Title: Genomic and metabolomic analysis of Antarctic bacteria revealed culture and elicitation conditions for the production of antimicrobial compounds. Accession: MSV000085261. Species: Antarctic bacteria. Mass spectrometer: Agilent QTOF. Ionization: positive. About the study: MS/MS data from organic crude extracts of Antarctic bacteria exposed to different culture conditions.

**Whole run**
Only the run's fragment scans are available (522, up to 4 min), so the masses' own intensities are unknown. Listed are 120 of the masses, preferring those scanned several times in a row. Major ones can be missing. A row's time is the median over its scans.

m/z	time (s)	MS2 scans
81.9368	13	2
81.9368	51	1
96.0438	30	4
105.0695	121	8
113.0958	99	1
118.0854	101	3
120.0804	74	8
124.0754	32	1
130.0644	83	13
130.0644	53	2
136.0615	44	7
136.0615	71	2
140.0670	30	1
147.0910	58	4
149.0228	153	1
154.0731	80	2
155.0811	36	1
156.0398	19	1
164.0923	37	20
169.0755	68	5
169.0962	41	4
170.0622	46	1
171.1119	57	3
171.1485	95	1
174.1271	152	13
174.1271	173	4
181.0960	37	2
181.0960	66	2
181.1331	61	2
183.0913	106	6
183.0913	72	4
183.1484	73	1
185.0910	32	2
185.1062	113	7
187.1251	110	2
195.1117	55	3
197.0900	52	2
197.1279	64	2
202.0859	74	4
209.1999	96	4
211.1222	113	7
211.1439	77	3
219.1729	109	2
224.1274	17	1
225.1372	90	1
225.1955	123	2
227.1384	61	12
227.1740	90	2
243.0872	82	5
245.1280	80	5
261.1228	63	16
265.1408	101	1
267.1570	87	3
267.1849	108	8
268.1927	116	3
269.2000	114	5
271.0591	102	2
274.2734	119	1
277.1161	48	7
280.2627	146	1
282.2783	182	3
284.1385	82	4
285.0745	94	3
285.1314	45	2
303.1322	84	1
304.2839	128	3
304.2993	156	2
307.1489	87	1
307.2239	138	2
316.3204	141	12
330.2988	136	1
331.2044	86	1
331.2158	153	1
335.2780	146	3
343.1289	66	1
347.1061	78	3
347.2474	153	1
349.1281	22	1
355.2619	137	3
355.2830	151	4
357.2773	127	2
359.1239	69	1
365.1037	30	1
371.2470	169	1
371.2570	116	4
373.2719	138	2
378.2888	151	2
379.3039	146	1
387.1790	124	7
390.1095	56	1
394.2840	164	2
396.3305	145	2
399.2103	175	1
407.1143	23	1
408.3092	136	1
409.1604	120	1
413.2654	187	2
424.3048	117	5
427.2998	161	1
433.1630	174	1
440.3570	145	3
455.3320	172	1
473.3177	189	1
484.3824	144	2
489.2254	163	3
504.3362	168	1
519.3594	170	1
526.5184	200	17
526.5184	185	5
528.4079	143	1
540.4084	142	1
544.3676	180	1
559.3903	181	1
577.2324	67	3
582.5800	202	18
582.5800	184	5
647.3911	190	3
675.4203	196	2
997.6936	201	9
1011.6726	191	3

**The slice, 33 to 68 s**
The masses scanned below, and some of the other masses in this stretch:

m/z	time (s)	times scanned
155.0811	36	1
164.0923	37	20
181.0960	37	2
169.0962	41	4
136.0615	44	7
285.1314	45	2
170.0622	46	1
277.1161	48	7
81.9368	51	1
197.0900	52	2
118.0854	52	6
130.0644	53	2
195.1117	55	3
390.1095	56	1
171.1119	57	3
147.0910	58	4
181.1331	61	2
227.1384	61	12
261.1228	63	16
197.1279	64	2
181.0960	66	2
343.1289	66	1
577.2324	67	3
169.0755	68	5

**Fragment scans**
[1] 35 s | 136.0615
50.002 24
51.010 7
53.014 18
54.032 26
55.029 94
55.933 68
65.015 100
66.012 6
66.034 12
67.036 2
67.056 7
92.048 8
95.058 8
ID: Ion formula C5H6N5+; adduct and structure open. Estimated probability 1.00.
Assigned peaks:
m/z 65.015 C3HN2+ (loss of C2H5N3)
m/z 55.029 C2H3N2+ (loss of C3H3N3)
m/z 53.014 C2HN2+ (loss of C3H5N3)
m/z 50.002 C3N+ (loss of C2H6N4)

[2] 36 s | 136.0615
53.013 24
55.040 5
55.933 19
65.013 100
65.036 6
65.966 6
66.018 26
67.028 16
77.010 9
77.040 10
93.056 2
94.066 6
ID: Ion formula C5H6N5+; adduct and structure open. A better scan would help confirm this. Estimated probability 0.98.
Assigned peaks:
m/z 67.028 C3H3N2+ (loss of C2H3N3)
m/z 65.013 C3HN2+ (loss of C2H5N3)
m/z 53.013 C2HN2+ (loss of C3H5N3)

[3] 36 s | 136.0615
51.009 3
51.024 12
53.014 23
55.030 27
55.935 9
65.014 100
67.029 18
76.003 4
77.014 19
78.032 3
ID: Ion formula C5H6N5+; adduct and structure open. Estimated probability 1.00.
Assigned peaks:
m/z 77.014 C4HN2+ (loss of CH5N3)
m/z 67.029 C3H3N2+ (loss of C2H3N3)
m/z 65.014 C3HN2+ (loss of C2H5N3)
m/z 55.030 C2H3N2+ (loss of C3H3N3)
m/z 53.014 C2HN2+ (loss of C3H5N3)

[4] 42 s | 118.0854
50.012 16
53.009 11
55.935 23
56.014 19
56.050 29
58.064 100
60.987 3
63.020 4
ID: Ion formula C5H12NO2+; adduct and structure open. Estimated probability 0.98.
Assigned peaks:
m/z 58.064 C3H8N+ (loss of C2H4O2)
m/z 56.050 C3H6N+ (loss of C2H6O2)
m/z 56.014 C2H2NO+

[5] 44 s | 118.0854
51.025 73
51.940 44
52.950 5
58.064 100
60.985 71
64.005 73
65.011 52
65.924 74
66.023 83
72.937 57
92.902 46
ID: Tentative composition C5H12NO2+. Much of the strong signal is not assigned to this ion.

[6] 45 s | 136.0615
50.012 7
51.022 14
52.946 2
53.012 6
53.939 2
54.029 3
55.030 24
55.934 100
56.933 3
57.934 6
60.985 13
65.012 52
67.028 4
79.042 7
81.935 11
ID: Ion formula C5H6N5+; adduct and structure open. Much of the strong signal is not assigned to this ion.

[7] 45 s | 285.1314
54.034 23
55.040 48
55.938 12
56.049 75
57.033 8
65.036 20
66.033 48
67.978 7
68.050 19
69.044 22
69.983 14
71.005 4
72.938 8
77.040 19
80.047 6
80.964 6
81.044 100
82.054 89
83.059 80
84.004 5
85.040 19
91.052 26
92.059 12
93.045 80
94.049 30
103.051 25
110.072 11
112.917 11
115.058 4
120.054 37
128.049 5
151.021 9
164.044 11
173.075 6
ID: Mass differences fit C8H13NO5 to 82.054. By mass alone: 128.049 C9H6N+, 85.040 C3H5N2O+, 69.044 C3H5N2+, 68.050 C4H6N+, 57.033 C3H5O+, 56.049 C3H6N+, 54.034 C3H4N+.

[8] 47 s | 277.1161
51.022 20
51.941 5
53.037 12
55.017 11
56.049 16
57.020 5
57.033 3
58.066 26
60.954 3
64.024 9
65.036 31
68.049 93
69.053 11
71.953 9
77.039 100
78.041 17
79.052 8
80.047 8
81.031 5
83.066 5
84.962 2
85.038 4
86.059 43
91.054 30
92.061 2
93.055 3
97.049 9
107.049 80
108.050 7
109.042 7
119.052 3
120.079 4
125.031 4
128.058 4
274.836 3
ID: [M+H]+ of C14H16N2O4; a weak lead is cyclo(3-Hydroxy-Pro-Tyr), O=C1NC(Cc2ccc(O)cc2)C(=O)N2CC(O)CC12 or something close to it. Estimated probability 0.62.
Assigned peaks:
m/z 120.079 C8H10N+
m/z 107.049 C7H7O+
m/z 91.054 C7H7+
m/z 86.059 C4H8NO+
m/z 79.052 C6H7+
m/z 77.039 C6H5+
m/z 68.049 C4H6N+
m/z 58.066 C3H8N+
m/z 56.049 C3H6N+
m/z 55.017 C3H3O+
m/z 53.037 C4H5+
m/z 51.022 C4H3+

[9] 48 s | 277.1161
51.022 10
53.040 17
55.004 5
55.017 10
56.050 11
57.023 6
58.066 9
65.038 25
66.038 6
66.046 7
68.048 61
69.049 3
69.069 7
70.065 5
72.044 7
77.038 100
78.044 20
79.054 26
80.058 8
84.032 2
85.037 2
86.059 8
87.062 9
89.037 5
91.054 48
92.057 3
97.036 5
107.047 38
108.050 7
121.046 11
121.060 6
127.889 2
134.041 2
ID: [M+H]+ of C14H16N2O4; a weak lead is cyclo(3-Hydroxy-Pro-Tyr), O=C1NC(Cc2ccc(O)cc2)C(=O)N2CC(O)CC12 or something close to it. Estimated probability 0.62. Likely class: Carboxylic acids and derivatives.
Assigned peaks:
m/z 121.060 C3H9N2O3+
m/z 107.047 C7H7O+
m/z 91.054 C7H7+
m/z 89.037 C7H5+
m/z 86.059 C4H8NO+
m/z 79.054 C6H7+
m/z 77.038 C6H5+
m/z 72.044 C3H6NO+
m/z 70.065 C4H8N+
m/z 69.069 C5H9+
m/z 68.048 C4H6N+
m/z 65.038 C5H5+
m/z 58.066 C3H8N+
m/z 56.050 C3H6N+
m/z 55.017 C3H3O+
m/z 51.022 C4H3+

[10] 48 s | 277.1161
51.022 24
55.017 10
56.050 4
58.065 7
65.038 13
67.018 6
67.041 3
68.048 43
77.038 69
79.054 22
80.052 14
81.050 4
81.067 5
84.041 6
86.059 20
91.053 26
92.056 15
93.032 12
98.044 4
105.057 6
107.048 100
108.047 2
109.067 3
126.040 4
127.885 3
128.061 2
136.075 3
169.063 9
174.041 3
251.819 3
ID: [M+H]+ of C14H16N2O4; a weak lead is cyclo(3-Hydroxy-Pro-Tyr), O=C1NC(Cc2ccc(O)cc2)C(=O)N2CC(O)CC12 or something close to it. Estimated probability 0.61. Likely class: Carboxylic acids and derivatives.
Assigned peaks:
m/z 169.063 C12H9O+
m/z 107.048 C7H7O+
m/z 93.032 C6H5O+
m/z 91.053 C7H7+
m/z 86.059 C4H8NO+
m/z 79.054 C6H7+
m/z 77.038 C6H5+
m/z 68.048 C4H6N+
m/z 67.018 C4H3O+
m/z 65.038 C5H5+
m/z 58.065 C3H8N+
m/z 56.050 C3H6N+
m/z 55.017 C3H3O+
m/z 51.022 C4H3+

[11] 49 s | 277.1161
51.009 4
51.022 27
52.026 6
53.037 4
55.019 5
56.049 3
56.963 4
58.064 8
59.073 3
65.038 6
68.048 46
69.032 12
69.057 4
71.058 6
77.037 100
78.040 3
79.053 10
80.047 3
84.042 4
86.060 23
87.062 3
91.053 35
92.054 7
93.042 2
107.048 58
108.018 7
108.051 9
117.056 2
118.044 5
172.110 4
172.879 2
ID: [M+H]+ of C14H16N2O4; a weak lead is cyclo(3-Hydroxy-Pro-Tyr), O=C1NC(Cc2ccc(O)cc2)C(=O)N2CC(O)CC12 or something close to it. Estimated probability 0.62.
Assigned peaks:
m/z 107.048 C7H7O+
m/z 91.053 C7H7+
m/z 86.060 C4H8NO+
m/z 79.053 C6H7+
m/z 77.037 C6H5+
m/z 69.032 C4H5O+
m/z 68.048 C4H6N+
m/z 65.038 C5H5+
m/z 58.064 C3H8N+
m/z 55.019 C3H3O+
m/z 53.037 C4H5+
m/z 51.022 C4H3+

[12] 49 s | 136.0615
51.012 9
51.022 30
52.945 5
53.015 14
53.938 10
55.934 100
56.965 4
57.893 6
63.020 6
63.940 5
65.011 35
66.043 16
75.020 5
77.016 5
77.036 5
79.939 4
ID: Ion formula C5H6N5+; adduct and structure open. A better scan would help confirm this. Much of the strong signal is not assigned to this ion.

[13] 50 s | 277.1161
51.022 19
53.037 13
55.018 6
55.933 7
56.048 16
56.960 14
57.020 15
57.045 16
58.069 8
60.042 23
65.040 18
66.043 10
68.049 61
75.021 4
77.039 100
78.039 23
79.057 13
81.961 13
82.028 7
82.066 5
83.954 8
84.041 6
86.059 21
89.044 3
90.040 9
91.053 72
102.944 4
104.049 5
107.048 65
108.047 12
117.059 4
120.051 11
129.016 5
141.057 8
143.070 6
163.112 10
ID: [M+H]+ of C14H16N2O4; a weak lead is cyclo(3-Hydroxy-Pro-Tyr), O=C1NC(Cc2ccc(O)cc2)C(=O)N2CC(O)CC12 or something close to it. Estimated probability 0.60. Likely class: Carboxylic acids and derivatives.
Assigned peaks:
m/z 163.112 C11H15O+
m/z 143.070 C7H11O3+
m/z 107.048 C7H7O+
m/z 104.049 C7H6N+
m/z 91.053 C7H7+
m/z 86.059 C4H8NO+
m/z 82.066 C5H8N+
m/z 82.028 C4H4NO+
m/z 77.039 C6H5+
m/z 68.049 C4H6N+
m/z 65.040 C5H5+
m/z 57.045 C2H5N2+
m/z 56.048 C3H6N+
m/z 55.018 C3H3O+
m/z 53.037 C4H5+
m/z 51.022 C4H3+

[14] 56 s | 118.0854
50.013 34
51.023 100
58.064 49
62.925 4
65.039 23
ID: Ion formula C5H12NO2+; adduct and structure open. Estimated probability 0.96.
Assigned peaks:
m/z 65.039 C5H5+ (loss of 2 H2O + NH3)
m/z 58.064 C3H8N+ (loss of C2H4O2)
m/z 51.023 C4H3+

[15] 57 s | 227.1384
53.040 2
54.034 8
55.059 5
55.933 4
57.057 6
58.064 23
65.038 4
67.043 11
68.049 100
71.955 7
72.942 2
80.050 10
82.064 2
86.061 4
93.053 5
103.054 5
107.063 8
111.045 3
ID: C11H19N2O3+; most likely C11H18N2O3 as [M+H]+. No structure assigned. Estimated probability 0.93.
Ranked candidates for C11H18N2O3 [M+H]+:
10% CC(C)CC1NC(=O)C2C(O)CCN2C1=O
9% cyclo(L-Leu-L-4-Hyp), CC(C)CC1NC(=O)C2CC(O)CN2C1=O
6% CCC(C)C1NC(=O)C2C(O)CCN2C1=O
4% CCC(C)C1NC(=O)C2CC(O)CN2C1=O
71% not listed
Assigned peaks:
m/z 103.054 C8H7+
m/z 93.053 C3H9O3+
m/z 86.061 C4H8NO+
m/z 80.050 C5H6N+
m/z 68.049 C4H6N+
m/z 58.064 C3H8N+
m/z 54.034 C3H4N+

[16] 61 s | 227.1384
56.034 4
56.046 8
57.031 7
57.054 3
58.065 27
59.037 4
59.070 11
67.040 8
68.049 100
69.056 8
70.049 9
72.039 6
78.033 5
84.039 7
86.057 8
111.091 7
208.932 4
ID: C11H19N2O3+; most likely C11H18N2O3 as [M+H]+. No structure assigned. Estimated probability 0.94.
Ranked candidates for C11H18N2O3 [M+H]+:
10% CC(C)CC1NC(=O)C2C(O)CCN2C1=O
9% cyclo(L-Leu-L-4-Hyp), CC(C)CC1NC(=O)C2CC(O)CN2C1=O
6% CCC(C)C1NC(=O)C2C(O)CCN2C1=O
4% CCC(C)C1NC(=O)C2CC(O)CN2C1=O
71% not listed
Assigned peaks:
m/z 111.091 C6H11N2+
m/z 78.033 C5H4N+
m/z 68.049 C4H6N+
m/z 58.065 C3H8N+

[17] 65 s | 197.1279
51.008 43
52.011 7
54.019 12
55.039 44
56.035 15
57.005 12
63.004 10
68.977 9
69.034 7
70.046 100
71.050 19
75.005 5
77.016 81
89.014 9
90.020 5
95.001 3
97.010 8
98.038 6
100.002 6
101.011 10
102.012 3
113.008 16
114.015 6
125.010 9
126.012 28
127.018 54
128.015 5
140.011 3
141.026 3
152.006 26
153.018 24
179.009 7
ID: Tentative composition C10H17N2O2+. A better scan would help confirm this. Much of the strong signal is not assigned to this ion.

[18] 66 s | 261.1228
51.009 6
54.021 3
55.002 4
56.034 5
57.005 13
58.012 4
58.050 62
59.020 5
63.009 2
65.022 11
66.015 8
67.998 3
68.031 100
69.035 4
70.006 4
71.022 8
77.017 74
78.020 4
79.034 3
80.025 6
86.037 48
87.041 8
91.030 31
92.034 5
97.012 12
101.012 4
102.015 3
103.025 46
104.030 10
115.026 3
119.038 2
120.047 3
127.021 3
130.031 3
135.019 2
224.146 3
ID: Tentative composition C14H17N2O3+. A better scan would help confirm this. Much of the strong signal is not assigned to this ion.

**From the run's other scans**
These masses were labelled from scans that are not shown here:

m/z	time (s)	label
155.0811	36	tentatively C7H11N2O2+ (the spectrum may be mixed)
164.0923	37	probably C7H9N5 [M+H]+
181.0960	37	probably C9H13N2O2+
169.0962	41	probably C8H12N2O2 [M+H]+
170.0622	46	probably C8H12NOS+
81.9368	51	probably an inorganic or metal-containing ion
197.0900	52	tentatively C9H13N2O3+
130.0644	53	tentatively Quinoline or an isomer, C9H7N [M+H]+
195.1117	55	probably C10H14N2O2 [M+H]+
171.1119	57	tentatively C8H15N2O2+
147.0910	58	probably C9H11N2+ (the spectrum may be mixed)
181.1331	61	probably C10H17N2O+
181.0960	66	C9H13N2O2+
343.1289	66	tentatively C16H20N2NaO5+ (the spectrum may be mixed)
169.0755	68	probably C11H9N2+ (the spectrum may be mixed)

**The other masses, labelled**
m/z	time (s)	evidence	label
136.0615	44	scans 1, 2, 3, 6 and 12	C5H6N5+
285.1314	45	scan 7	unknown
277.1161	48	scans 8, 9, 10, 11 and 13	tentatively cyclo(3-Hydroxy-Pro-Tyr) or an isomer, C14H16N2O4 [M+H]+
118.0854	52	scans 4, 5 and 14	C5H12NO2+
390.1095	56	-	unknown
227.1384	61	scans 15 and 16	probably C11H18N2O3 [M+H]+
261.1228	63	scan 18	tentatively C14H17N2O3+ (the spectrum may be mixed)
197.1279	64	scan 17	tentatively C10H17N2O2+ (the spectrum may be mixed)
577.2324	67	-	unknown